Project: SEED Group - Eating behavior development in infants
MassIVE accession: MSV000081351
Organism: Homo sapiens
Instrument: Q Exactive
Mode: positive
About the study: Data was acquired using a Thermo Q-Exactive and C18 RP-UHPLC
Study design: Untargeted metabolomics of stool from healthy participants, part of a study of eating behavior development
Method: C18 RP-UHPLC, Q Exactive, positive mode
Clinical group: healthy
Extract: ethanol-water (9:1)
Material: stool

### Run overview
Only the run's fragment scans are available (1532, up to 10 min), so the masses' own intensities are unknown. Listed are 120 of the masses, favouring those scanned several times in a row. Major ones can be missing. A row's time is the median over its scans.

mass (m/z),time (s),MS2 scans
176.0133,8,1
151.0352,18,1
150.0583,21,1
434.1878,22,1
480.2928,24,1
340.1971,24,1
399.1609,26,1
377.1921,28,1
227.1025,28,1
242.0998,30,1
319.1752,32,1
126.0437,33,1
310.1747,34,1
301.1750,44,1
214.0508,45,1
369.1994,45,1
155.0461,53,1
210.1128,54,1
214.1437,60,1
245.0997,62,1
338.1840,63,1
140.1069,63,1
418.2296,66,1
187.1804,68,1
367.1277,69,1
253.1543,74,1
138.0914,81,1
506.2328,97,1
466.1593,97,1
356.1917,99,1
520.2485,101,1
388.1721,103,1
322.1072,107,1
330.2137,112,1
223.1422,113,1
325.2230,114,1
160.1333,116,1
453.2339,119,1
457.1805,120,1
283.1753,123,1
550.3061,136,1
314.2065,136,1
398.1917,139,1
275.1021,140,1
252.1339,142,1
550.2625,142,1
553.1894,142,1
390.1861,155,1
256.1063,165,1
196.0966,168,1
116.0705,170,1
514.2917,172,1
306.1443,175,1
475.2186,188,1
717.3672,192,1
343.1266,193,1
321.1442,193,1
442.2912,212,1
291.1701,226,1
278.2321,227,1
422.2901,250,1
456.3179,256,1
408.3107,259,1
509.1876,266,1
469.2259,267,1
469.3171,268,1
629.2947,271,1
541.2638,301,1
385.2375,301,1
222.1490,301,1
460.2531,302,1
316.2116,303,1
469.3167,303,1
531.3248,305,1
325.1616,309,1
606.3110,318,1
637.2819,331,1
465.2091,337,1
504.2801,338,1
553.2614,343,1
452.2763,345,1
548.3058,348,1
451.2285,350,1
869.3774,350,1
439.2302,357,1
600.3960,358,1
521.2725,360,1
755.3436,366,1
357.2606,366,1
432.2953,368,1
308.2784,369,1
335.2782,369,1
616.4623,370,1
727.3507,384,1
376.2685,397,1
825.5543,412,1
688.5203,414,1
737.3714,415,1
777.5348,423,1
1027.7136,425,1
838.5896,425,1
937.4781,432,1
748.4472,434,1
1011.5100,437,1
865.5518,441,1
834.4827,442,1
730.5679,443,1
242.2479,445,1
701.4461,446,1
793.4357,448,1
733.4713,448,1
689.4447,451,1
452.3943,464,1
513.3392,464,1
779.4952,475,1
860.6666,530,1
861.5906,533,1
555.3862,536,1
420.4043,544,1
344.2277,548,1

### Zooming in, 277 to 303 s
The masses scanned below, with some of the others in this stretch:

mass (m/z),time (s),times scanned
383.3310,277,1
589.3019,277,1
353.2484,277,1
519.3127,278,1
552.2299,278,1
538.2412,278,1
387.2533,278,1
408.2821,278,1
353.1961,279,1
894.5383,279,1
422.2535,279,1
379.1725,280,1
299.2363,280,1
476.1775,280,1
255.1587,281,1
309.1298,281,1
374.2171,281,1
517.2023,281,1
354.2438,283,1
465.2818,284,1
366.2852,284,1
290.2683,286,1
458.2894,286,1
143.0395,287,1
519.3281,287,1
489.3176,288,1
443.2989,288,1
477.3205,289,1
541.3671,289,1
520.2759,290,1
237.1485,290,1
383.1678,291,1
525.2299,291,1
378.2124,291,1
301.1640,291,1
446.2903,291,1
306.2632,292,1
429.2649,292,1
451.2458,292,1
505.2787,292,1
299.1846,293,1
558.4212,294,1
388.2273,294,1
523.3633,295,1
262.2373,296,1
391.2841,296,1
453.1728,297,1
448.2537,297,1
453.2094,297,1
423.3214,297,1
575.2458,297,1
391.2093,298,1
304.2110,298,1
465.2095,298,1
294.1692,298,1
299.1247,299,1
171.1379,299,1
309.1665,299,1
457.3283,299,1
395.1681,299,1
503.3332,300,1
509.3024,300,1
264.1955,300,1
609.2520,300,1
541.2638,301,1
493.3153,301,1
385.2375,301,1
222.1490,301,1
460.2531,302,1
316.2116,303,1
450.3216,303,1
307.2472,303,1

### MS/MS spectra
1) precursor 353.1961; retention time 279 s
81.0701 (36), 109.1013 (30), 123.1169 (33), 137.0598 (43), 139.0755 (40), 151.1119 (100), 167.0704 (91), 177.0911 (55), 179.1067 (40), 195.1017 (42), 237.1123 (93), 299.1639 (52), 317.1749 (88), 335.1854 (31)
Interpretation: Level 4: C19H29O6+.
Annotated peaks: 81.0701 C6H9+ | 109.1013 C8H13+ | 123.1169 C9H15+ | 137.0598 C8H9O2+ | 139.0755 C8H11O2+ | 151.1119 C10H15O+ | 167.0704 C9H11O3+ | 177.0911 C11H13O2+ | 179.1067 C11H15O2+ | 195.1017 C11H15O3+ | 237.1123 C13H17O4+ | 299.1639 C19H23O3+ (3 H2O lost) | 317.1749 C19H25O4+ (2 H2O lost) | 335.1854 C19H27O5+ (H2O lost)

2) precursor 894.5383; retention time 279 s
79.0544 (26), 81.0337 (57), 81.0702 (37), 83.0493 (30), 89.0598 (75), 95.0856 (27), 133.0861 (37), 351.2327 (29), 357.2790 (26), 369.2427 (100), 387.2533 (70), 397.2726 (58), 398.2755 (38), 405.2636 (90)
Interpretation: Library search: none. No formula scored well. Low-mass fragments fit 95.0856 C7H11+, 89.0598 C4H9O2+, 83.0493 C5H7O+, 81.0702 C6H9+, 81.0337 C5H5O+, 79.0544 C6H7+.

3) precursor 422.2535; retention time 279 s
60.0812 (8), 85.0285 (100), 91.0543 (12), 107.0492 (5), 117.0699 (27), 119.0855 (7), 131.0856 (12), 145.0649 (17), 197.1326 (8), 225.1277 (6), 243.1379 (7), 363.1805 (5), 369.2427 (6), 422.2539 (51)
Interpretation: Ion formula probably C23H36NO6+.
Annotated peaks: 60.0812 C3H10N+ | 85.0285 C4H5O2+ | 91.0543 C7H7+ | 107.0492 C7H7O+ | 117.0699 C9H9+ | 119.0855 C9H11+ | 131.0856 C10H11+ | 145.0649 C10H9O+ | 197.1326 C15H17+ | 225.1277 C16H17O+ | 243.1379 C16H19O2+ | 363.1805 C20H27O6+ (C3H9N lost) | 422.2539 precursor

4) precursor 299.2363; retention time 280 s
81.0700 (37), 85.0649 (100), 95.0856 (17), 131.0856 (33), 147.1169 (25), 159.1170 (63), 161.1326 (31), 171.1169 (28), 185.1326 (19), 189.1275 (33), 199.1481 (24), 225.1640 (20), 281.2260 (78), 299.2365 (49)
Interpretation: C21H32O2, seen as [M+H-H2O]+. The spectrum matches pregnenolone, CC(=O)C1CCC2C3CC=C4CC(O)CCC4(C)C3CCC12C (MSI level 2).
Annotated peaks: 81.0700 C6H9+ | 85.0649 C5H9O+ | 95.0856 C7H11+ | 131.0856 C10H11+ | 147.1169 C11H15+ | 159.1170 C12H15+ | 161.1326 C12H17+ | 171.1169 C13H15+ | 185.1326 C14H17+ | 189.1275 C13H17O+ | 199.1481 C15H19+ | 225.1640 C17H21+ (C4H10O lost) | 281.2260 C21H29+ (H2O lost) | 299.2365 precursor

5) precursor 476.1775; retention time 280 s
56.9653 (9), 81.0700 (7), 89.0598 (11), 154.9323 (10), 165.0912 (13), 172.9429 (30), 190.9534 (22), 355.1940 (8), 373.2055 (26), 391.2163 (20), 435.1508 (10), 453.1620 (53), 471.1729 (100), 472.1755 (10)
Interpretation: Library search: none. No formula scored well. Low-mass fragments fit 89.0598 C4H9O2+, 81.0700 C6H9+.

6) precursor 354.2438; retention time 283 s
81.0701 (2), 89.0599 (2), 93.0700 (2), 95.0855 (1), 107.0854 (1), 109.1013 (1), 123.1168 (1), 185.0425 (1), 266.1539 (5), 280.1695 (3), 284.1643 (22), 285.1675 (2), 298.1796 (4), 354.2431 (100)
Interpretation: Ion C23H32NO2+; neutral C23H31NO2, RDBE 9; structure open.
Annotated peaks: 81.0701 C6H9+ | 93.0700 C7H9+ | 95.0855 C7H11+ | 107.0854 C8H11+ | 109.1013 C8H13+ | 123.1168 C9H15+ | 266.1539 C18H20NO+ (C5H12O lost) | 280.1695 C19H22NO+ (C4H10O lost) | 284.1643 C18H22NO2+ (C5H10 lost) | 298.1796 C19H24NO2+ (C4H8 lost) | 354.2431 precursor

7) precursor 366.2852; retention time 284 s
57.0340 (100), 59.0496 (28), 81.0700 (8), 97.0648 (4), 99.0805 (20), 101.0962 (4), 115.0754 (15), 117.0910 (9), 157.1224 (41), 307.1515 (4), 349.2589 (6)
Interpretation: C18H40NO6+; most likely C18H36O6 as [M+NH4]+. No structure assigned.
Annotated peaks: 57.0340 C3H5O+ | 59.0496 C3H7O+ | 81.0700 C6H9+ | 99.0805 C6H11O+ | 101.0962 C6H13O+ | 115.0754 C6H11O2+ | 117.0910 C6H13O2+ | 157.1224 C9H17O2+ | 349.2589 C18H37O6+ (NH3 lost)
Candidates for C18H36O6 [M+NH4]+, with the chance of each: 8% 1,5,9,13,17,21-hexaoxacyclotetracosane, C1COCCCOCCCOCCCOCCCOCCCOC1 | 6% CC1COC(C)COC(C)COC(C)COC(C)COC(C)CO1 | 4% C=CCOCC(C)OCC(C)OCC(C)OCC(C)OCC(C)O | 82% something else

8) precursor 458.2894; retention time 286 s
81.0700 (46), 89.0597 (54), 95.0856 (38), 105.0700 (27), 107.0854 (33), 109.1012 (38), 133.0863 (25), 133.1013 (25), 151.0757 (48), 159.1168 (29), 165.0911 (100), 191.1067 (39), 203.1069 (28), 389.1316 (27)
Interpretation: Composition C27H40NO5+; not identified further.
Annotated peaks: 81.0700 C6H9+ | 95.0856 C7H11+ | 105.0700 C8H9+ | 107.0854 C8H11+ | 109.1012 C8H13+ | 151.0757 C9H11O2+ | 159.1168 C12H15+ | 165.0911 C10H13O2+ | 191.1067 C12H15O2+ | 203.1069 C13H15O2+

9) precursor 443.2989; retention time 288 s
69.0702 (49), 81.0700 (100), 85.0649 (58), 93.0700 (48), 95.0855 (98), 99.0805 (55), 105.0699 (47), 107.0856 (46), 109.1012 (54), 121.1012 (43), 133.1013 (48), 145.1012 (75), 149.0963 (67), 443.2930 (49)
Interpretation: Level 3: related to the [M+H]+ ion of a known compound, CC1CCC2(CO)C(C(=O)O)=CCCC2C1(C)CCC(CO)CCO, with +C4H8O2 (+88.0524 Da). 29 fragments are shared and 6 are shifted. That gives C24H42O7 ([M+H]+). The formula is firmer than the structure.
Annotated peaks: 69.0702 C5H9+ | 81.0700 C6H9+ | 85.0649 C5H9O+ | 93.0700 C7H9+ | 95.0855 C7H11+ | 105.0699 C8H9+ | 107.0856 C8H11+ | 109.1012 C8H13+ | 121.1012 C9H13+ | 145.1012 C11H13+

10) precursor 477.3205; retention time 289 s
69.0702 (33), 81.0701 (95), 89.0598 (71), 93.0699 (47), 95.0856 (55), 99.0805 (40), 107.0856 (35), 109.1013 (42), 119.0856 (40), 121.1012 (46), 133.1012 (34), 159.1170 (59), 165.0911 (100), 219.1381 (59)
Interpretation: Composition C28H45O6+; not identified further. Likely class: Prenol lipids.
Annotated peaks: 69.0702 C5H9+ | 81.0701 C6H9+ | 93.0699 C7H9+ | 95.0856 C7H11+ | 99.0805 C6H11O+ | 107.0856 C8H11+ | 109.1013 C8H13+ | 119.0856 C9H11+ | 121.1012 C9H13+ | 159.1170 C12H15+ | 165.0911 C10H13O2+ | 219.1381 C14H19O2+

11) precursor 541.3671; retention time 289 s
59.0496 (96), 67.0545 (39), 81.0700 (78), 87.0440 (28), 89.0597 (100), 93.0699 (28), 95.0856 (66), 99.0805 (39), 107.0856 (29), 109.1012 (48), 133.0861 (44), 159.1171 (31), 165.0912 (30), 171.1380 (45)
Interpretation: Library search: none. No formula scored well. Low-mass fragments fit 171.1380 C10H19O2+, 159.1171 C12H15+, 109.1012 C8H13+, 107.0856 C8H11+, 99.0805 C6H11O+, 95.0856 C7H11+, 93.0699 C7H9+, 89.0597 C4H9O2+, 87.0440 C4H7O2+, 81.0700 C6H9+, 67.0545 C5H7+, 59.0496 C3H7O+.

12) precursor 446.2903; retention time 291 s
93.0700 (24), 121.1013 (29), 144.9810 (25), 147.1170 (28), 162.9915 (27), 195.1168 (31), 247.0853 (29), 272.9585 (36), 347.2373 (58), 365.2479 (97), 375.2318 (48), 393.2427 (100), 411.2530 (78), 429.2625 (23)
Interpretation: C26H40NO5+; most likely C26H36O5 as [M+NH4]+. No structure assigned.
Annotated peaks: 93.0700 C7H9+ | 121.1013 C9H13+ | 147.1170 C11H15+ | 195.1168 C15H15+ | 347.2373 C25H31O+ | 365.2479 C25H33O2+ | 375.2318 C26H31O2+ | 393.2427 C26H33O3+ (2 H2O + NH3 lost) | 411.2530 C26H35O4+ (H2O + NH3 lost) | 429.2625 C26H37O5+ (NH3 lost)
Candidates for C26H36O5 [M+NH4]+, with the chance of each: 16% CC(CCC(=O)O)C1CCC2C3CC=C4C(C)(C)C(=O)C(O)=CC4(C)C3CC(=O)C12C | 84% something else

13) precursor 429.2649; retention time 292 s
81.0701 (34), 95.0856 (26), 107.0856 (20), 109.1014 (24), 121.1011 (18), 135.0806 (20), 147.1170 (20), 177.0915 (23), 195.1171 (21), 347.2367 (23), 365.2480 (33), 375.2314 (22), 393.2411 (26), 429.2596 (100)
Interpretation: Elutes with scan 12, and the two masses fit one molecule, C26H36O5, as [M+NH4]+ there and [M+H]+ here. Without that clue: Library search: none. No formula scored well. Losses from the precursor: CH2O2 + H2O to 365.2480. Low-mass fragments fit 147.1170 C11H15+, 135.0806 C9H11O+, 121.1011 C9H13+, 109.1014 C8H13+, 107.0856 C8H11+, 95.0856 C7H11+, 81.0701 C6H9+.

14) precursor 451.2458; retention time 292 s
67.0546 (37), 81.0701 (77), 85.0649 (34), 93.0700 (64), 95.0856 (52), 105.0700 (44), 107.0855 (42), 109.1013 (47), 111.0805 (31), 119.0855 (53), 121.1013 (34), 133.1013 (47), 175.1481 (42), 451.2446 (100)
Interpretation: Comes out with scan 12, and the two masses fit one molecule, C26H36O5, as [M+NH4]+ there and [M+Na]+ here. Going by this scan only: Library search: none. No formula scored well. Low-mass fragments fit 121.1013 C9H13+, 119.0855 C9H11+, 111.0805 C7H11O+, 109.1013 C8H13+, 107.0855 C8H11+, 105.0700 C8H9+, 95.0856 C7H11+, 93.0700 C7H9+, 85.0649 C5H9O+, 81.0701 C6H9+, 67.0546 C5H7+.

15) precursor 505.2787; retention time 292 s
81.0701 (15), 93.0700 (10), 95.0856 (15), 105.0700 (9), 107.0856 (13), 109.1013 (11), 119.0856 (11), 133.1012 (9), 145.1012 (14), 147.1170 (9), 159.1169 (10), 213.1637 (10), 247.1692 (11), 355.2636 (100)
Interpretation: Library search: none. Candidate ion formulas, none certain: C28H41O8+ 0.77. Assuming C28H41O8+: assigned ions: 355.2636 C24H35O2+, 247.1692 C16H23O2+, 213.1637 C16H21+, 159.1169 C12H15+, 147.1170 C11H15+, 145.1012 C11H13+, 119.0856 C9H11+, 109.1013 C8H13+, 107.0856 C8H11+, 105.0700 C8H9+, 95.0856 C7H11+, 93.0700 C7H9+, 81.0701 C6H9+.

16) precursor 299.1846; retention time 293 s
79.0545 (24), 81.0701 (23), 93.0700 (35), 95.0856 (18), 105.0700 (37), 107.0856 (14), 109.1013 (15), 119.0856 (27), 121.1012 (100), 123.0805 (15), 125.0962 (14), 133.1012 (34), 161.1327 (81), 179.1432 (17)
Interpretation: Ion formula probably C16H27O5+.
Annotated peaks: 79.0545 C6H7+ | 81.0701 C6H9+ | 93.0700 C7H9+ | 95.0856 C7H11+ | 105.0700 C8H9+ | 107.0856 C8H11+ | 109.1013 C8H13+ | 119.0856 C9H11+ | 121.1012 C9H13+ | 123.0805 C8H11O+ | 125.0962 C8H13O+ | 161.1327 C12H17+ | 179.1432 C12H19O+

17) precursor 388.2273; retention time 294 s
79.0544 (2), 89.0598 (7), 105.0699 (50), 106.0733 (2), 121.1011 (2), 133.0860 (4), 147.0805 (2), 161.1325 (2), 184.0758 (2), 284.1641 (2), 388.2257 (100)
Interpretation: Ion formula probably C26H30NO2+.
Annotated peaks: 105.0699 C8H9+ | 284.1641 C18H22NO2+ | 388.2257 precursor

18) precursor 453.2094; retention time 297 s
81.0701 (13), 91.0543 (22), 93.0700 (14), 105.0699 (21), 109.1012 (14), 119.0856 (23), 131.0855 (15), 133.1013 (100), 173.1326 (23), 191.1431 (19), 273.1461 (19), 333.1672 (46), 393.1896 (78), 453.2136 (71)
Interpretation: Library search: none. Candidate ion formulas, none certain: C21H34NaO9+ 0.30. Losses from the precursor: C2H4O2 to 393.1896, C6H12O6 to 273.1461. Low-mass fragments fit 173.1326 C13H17+, 131.0855 C10H11+, 119.0856 C9H11+, 109.1012 C8H13+, 105.0699 C8H9+, 93.0700 C7H9+, 91.0543 C7H7+, 81.0701 C6H9+.

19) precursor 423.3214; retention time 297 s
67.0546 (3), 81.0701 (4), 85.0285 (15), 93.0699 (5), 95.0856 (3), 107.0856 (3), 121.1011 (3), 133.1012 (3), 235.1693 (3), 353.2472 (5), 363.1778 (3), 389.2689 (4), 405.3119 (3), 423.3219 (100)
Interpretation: Ion formula probably C24H43N2O4+.
Annotated peaks: 67.0546 C5H7+ | 81.0701 C6H9+ | 85.0285 C4H5O2+ | 93.0699 C7H9+ | 95.0856 C7H11+ | 107.0856 C8H11+ | 121.1011 C9H13+ | 235.1693 C15H23O2+ | 405.3119 C24H41N2O3+ (H2O lost) | 423.3219 precursor

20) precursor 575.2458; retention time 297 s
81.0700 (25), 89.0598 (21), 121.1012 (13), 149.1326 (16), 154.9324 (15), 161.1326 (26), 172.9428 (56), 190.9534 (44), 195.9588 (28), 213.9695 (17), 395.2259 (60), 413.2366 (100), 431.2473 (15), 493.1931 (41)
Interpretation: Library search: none. No formula scored well. Low-mass fragments fit 161.1326 C12H17+, 149.1326 C11H17+, 121.1012 C9H13+, 89.0598 C4H9O2+, 81.0700 C6H9+.

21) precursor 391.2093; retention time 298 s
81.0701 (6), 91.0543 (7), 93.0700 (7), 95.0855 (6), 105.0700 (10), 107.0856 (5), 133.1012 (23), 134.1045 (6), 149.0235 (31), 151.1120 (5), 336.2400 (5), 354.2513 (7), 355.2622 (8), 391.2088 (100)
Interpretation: Ion formula probably C20H32NaO6+. This scan alone may not settle the call.
Annotated peaks: 81.0701 C6H9+ | 91.0543 C7H7+ | 93.0700 C7H9+ | 95.0855 C7H11+ | 105.0700 C8H9+ | 107.0856 C8H11+ | 149.0235 C8H5O3+ | 151.1120 C10H15O+ | 391.2088 precursor

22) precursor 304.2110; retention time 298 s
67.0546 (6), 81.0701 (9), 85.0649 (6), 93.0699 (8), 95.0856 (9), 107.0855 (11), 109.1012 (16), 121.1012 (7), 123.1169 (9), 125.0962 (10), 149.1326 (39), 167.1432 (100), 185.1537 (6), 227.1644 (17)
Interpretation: C15H30NO5+; most likely C15H26O5 as [M+NH4]+. No structure assigned.
Annotated peaks: 67.0546 C5H7+ | 81.0701 C6H9+ | 85.0649 C5H9O+ | 93.0699 C7H9+ | 95.0856 C7H11+ | 107.0855 C8H11+ | 109.1012 C8H13+ | 121.1012 C9H13+ | 123.1169 C9H15+ | 125.0962 C8H13O+ | 149.1326 C11H17+ | 167.1432 C11H19O+ | 185.1537 C11H21O2+ | 227.1644 C13H23O3+ (C2H7NO2 lost)

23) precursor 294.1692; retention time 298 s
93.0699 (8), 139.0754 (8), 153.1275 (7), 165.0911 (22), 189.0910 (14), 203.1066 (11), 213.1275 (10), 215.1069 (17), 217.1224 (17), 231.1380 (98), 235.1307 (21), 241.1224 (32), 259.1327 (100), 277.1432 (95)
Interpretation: C16H24NO4+; most likely C16H20O4 as [M+NH4]+. No structure assigned.
Annotated peaks: 93.0699 C7H9+ | 139.0754 C8H11O2+ | 153.1275 C10H17O+ | 165.0911 C10H13O2+ | 189.0910 C12H13O2+ | 203.1066 C13H15O2+ (C3H9NO2 lost) | 213.1275 C15H17O+ | 215.1069 C14H15O2+ | 217.1224 C14H17O2+ (C2H7NO2 lost) | 231.1380 C15H19O2+ (CH5NO2 lost) | 241.1224 C16H17O2+ (2 H2O + NH3 lost) | 259.1327 C16H19O3+ (H2O + NH3 lost) | 277.1432 C16H21O4+ (NH3 lost)
Candidates for C16H20O4 [M+NH4]+, with the chance of each: 24% CC1=C(C)C(=O)C(CCC2(C)CCC(=O)O2)=C(C)C1=O | 16% CC(=CCC1=C(C)C(=O)C(C)=C(C)C1=O)CCC(=O)O | 60% something else

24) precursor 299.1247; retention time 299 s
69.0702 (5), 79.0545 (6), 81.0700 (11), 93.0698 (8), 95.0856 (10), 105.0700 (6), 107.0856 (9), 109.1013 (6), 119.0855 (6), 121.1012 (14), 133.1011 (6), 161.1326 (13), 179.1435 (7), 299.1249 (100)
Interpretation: Appears at about the same time as scan 23, and the two masses fit one molecule, C16H20O4, as [M+NH4]+ there and [M+Na]+ here. Going by this scan only: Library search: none. Candidate ion formulas, none certain: C13H19N2O6+ 0.10. Low-mass fragments fit 161.1326 C12H17+, 121.1012 C9H13+, 119.0855 C9H11+, 109.1013 C8H13+, 107.0856 C8H11+, 105.0700 C8H9+, 95.0856 C7H11+, 93.0698 C7H9+, 81.0700 C6H9+, 79.0545 C6H7+, 69.0702 C5H9+.

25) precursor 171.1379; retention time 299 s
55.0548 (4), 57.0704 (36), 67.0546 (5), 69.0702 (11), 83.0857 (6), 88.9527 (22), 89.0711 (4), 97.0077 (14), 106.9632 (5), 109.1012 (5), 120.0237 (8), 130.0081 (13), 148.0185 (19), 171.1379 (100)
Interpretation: Composition C10H19O2+; not identified further. Possibly formed in the source.

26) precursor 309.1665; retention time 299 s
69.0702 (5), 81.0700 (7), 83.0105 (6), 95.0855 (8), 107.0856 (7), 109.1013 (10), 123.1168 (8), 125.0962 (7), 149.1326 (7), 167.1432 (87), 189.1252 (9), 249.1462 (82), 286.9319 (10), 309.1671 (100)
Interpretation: Appears at about the same time as scan 22, and the two masses fit one molecule, C15H26O5, as [M+NH4]+ there and [M+Na]+ here. That would make the ion C15H26NaO5+.
Annotated peaks: 69.0702 C5H9+ | 81.0700 C6H9+ | 83.0105 C2H4NaO2+ | 95.0855 C7H11+ | 107.0856 C8H11+ | 109.1013 C8H13+ | 123.1168 C9H15+ | 125.0962 C8H13O+ | 149.1326 C11H17+ | 167.1432 C11H19O+ | 189.1252 C11H18NaO+ | 249.1462 C13H22NaO3+ (C2H4O2 lost) | 309.1671 precursor

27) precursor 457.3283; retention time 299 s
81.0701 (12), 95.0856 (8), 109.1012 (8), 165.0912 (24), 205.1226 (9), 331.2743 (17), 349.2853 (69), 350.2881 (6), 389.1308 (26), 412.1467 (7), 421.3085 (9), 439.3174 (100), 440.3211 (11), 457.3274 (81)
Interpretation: Composition C27H46NaO4+; not identified further. This ion alone may not settle the call.
Annotated peaks: 81.0701 C6H9+ | 95.0856 C7H11+ | 109.1012 C8H13+ | 165.0912 C10H13O2+ | 205.1226 C13H17O2+ | 439.3174 C27H44NaO3+ (H2O lost) | 457.3274 precursor

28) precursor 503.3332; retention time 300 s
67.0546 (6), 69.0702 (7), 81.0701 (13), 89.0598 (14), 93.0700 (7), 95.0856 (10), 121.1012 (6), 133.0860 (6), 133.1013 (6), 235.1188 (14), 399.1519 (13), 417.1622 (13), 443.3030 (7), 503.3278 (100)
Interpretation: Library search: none. No formula scored well. Low-mass fragments fit 121.1012 C9H13+, 95.0856 C7H11+, 93.0700 C7H9+, 89.0598 C4H9O2+, 81.0701 C6H9+, 69.0702 C5H9+, 67.0546 C5H7+.

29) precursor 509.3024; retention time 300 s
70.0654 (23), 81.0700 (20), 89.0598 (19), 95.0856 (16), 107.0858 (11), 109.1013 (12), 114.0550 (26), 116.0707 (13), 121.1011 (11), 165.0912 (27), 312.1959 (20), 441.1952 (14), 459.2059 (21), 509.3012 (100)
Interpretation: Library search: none. No formula scored well. Low-mass fragments fit 121.1011 C9H13+, 116.0707 C5H10NO2+, 114.0550 C5H8NO2+, 109.1013 C8H13+, 107.0858 C8H11+, 95.0856 C7H11+, 89.0598 C4H9O2+, 81.0700 C6H9+, 70.0654 C4H8N+.

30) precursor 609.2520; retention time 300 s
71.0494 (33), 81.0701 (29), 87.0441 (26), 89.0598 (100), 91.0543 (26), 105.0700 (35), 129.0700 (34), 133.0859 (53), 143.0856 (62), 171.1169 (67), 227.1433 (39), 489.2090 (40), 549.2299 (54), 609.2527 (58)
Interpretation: C28H42NaO13+; most likely C28H42O13 as [M+Na]+. No structure assigned.
Annotated peaks: 71.0494 C4H7O+ | 81.0701 C6H9+ | 87.0441 C4H7O2+ | 89.0598 C4H9O2+ | 91.0543 C7H7+ | 105.0700 C8H9+ | 129.0700 C10H9+ | 143.0856 C11H11+ | 171.1169 C13H15+ | 227.1433 C16H19O+ | 489.2090 C24H34NaO9+ | 549.2299 C26H38NaO11+ (C2H4O2 lost) | 609.2527 precursor

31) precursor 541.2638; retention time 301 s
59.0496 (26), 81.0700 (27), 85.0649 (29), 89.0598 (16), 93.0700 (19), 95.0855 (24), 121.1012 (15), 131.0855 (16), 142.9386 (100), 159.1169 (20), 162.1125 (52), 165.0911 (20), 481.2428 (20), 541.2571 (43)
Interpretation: Ion formula probably C27H41O11+. This scan alone may not settle the call.
Annotated peaks: 59.0496 C3H7O+ | 81.0700 C6H9+ | 85.0649 C5H9O+ | 89.0598 C4H9O2+ | 93.0700 C7H9+ | 95.0855 C7H11+ | 121.1012 C9H13+ | 131.0855 C10H11+ | 159.1169 C12H15+ | 165.0911 C10H13O2+ | 481.2428 C25H37O9+ (C2H4O2 lost)

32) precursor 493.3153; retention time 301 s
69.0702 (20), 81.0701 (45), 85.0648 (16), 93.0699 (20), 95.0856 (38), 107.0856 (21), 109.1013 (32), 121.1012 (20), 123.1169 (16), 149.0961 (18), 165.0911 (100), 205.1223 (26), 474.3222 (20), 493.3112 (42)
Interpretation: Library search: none. Candidate ion formulas, none certain: C28H45O7+ 0.78. Assuming C28H45O7+: assigned ions: 205.1223 C13H17O2+, 165.0911 C10H13O2+, 149.0961 C10H13O+, 123.1169 C9H15+, 121.1012 C9H13+, 109.1013 C8H13+, 107.0856 C8H11+, 95.0856 C7H11+, 93.0699 C7H9+, 85.0648 C5H9O+, 81.0701 C6H9+, 69.0702 C5H9+.

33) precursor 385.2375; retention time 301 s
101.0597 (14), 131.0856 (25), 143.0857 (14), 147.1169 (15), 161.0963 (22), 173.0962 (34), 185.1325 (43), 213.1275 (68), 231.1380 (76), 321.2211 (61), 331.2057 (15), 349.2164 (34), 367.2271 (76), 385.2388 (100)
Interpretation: Level 3: related to the [M+H]+ ion of Canrenoic acid, CC12CCC(=O)C=C1C=CC1C2CCC2(C)C1CCC2(O)CCC(=O)O, with +C2H2 (+26.0157 Da). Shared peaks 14, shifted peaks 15. So [M+H]+ of C24H32O4. The link is tentative.
Annotated peaks: 131.0856 C10H11+ | 143.0857 C11H11+ | 147.1169 C11H15+ | 161.0963 C11H13O+ | 173.0962 C12H13O+ | 185.1325 C14H17+ | 213.1275 C15H17O+ | 231.1380 C15H19O2+ | 321.2211 C23H29O+ (CH2O2 + H2O lost) | 331.2057 C24H27O+ (3 H2O lost) | 349.2164 C24H29O2+ (2 H2O lost) | 367.2271 C24H31O3+ (H2O lost) | 385.2388 precursor

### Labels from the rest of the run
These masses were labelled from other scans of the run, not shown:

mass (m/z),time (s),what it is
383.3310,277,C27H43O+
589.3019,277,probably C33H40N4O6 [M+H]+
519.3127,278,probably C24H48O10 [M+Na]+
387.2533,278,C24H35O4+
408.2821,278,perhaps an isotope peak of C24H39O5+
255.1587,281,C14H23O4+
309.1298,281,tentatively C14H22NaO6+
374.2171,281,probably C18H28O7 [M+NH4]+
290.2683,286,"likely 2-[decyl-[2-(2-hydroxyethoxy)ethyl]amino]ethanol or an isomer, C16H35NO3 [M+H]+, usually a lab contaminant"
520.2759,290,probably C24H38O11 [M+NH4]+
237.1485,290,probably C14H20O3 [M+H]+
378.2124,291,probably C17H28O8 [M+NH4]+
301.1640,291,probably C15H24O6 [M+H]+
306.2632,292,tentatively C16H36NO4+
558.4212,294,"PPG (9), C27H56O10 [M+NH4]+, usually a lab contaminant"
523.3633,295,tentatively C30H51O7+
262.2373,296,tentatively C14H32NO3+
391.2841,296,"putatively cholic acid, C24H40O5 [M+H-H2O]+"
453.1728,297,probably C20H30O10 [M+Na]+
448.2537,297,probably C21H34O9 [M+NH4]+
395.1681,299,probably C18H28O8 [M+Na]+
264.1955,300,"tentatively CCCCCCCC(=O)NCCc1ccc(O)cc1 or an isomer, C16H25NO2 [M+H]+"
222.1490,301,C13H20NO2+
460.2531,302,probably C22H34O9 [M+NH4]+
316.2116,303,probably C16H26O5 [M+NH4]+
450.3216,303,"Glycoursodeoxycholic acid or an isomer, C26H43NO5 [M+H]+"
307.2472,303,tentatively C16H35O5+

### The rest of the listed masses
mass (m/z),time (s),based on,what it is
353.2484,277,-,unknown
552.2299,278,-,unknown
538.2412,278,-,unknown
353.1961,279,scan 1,C19H29O6+
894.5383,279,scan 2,unknown
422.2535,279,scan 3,tentatively C23H36NO6+
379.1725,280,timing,probably [M+Na]+ of the molecule that gives 374.2171 (C18H28O7)
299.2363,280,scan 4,"putatively pregnenolone, C21H32O2 [M+H-H2O]+"
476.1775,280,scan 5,unknown
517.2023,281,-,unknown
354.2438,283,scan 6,C23H32NO2+
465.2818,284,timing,probably [M+Na]+ of the molecule that gives 443.2989 (C24H42O7)
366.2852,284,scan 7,probably C18H36O6 [M+NH4]+
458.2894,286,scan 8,C27H40NO5+
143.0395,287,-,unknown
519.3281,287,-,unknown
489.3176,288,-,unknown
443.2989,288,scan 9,probably C24H42O7 [M+H]+
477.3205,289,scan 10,C28H45O6+
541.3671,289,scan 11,unknown
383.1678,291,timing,probably [M+Na]+ of the molecule that gives 378.2124 (C17H28O8)
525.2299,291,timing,probably [M+Na]+ of the molecule that gives 520.2759 (C24H38O11)
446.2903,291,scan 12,probably C26H36O5 [M+NH4]+
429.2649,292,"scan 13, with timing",probably [M+H]+ of the molecule that gives 446.2903 (C26H36O5)
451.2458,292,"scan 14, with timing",probably [M+Na]+ of the molecule that gives 446.2903 (C26H36O5)
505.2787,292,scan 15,unknown
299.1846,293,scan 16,tentatively C16H27O5+
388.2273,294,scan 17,tentatively C26H30NO2+
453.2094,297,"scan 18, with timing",probably [M+Na]+ of the molecule that gives 448.2537 (C21H34O9)
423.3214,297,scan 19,tentatively C24H43N2O4+
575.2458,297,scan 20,unknown
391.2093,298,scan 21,tentatively C20H32NaO6+
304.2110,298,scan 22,probably C15H26O5 [M+NH4]+
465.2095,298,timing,probably [M+Na]+ of the molecule that gives 460.2531 (C22H34O9)
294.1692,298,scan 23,probably C16H20O4 [M+NH4]+
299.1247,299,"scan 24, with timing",probably [M+Na]+ of the molecule that gives 294.1692 (C16H20O4)
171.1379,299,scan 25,probably C10H19O2+
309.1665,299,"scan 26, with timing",probably [M+Na]+ of the molecule that gives 304.2110 (C15H26O5)
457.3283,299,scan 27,probably C27H46NaO4+
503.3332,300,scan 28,unknown
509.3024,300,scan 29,unknown
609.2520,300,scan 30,probably C28H42O13 [M+Na]+
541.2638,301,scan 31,tentatively C27H41O11+
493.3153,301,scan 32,unknown
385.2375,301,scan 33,probably C24H32O4 [M+H]+

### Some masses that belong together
- At 281 s, 2 masses probably come from one molecule, C18H28O7: 374.2171 [M+NH4]+ and 379.1725 [M+Na]+.
- At 288 s, 2 masses probably come from one molecule, C24H42O7: 443.2989 [M+H]+ and 465.2818 [M+Na]+.
- At 290 s, 2 masses probably come from one molecule, C24H38O11: 520.2759 [M+NH4]+ and 525.2299 [M+Na]+.
- At 291 s, 2 masses probably come from one molecule, C17H28O8: 378.2124 [M+NH4]+ and 383.1678 [M+Na]+.
- At 291 s, 3 masses probably come from one molecule, C26H36O5: 446.2903 [M+NH4]+, 429.2649 [M+H]+ and 451.2458 [M+Na]+.
- At 297 s, 2 masses probably come from one molecule, C21H34O9: 448.2537 [M+NH4]+ and 453.2094 [M+Na]+.
- At 298 s, 2 masses probably come from one molecule, C15H26O5: 304.2110 [M+NH4]+ and 309.1665 [M+Na]+.
- At 298 s, 2 masses probably come from one molecule, C16H20O4: 294.1692 [M+NH4]+ and 299.1247 [M+Na]+.
- At 302 s, 2 masses probably come from one molecule, C22H34O9: 460.2531 [M+NH4]+ and 465.2095 [M+Na]+.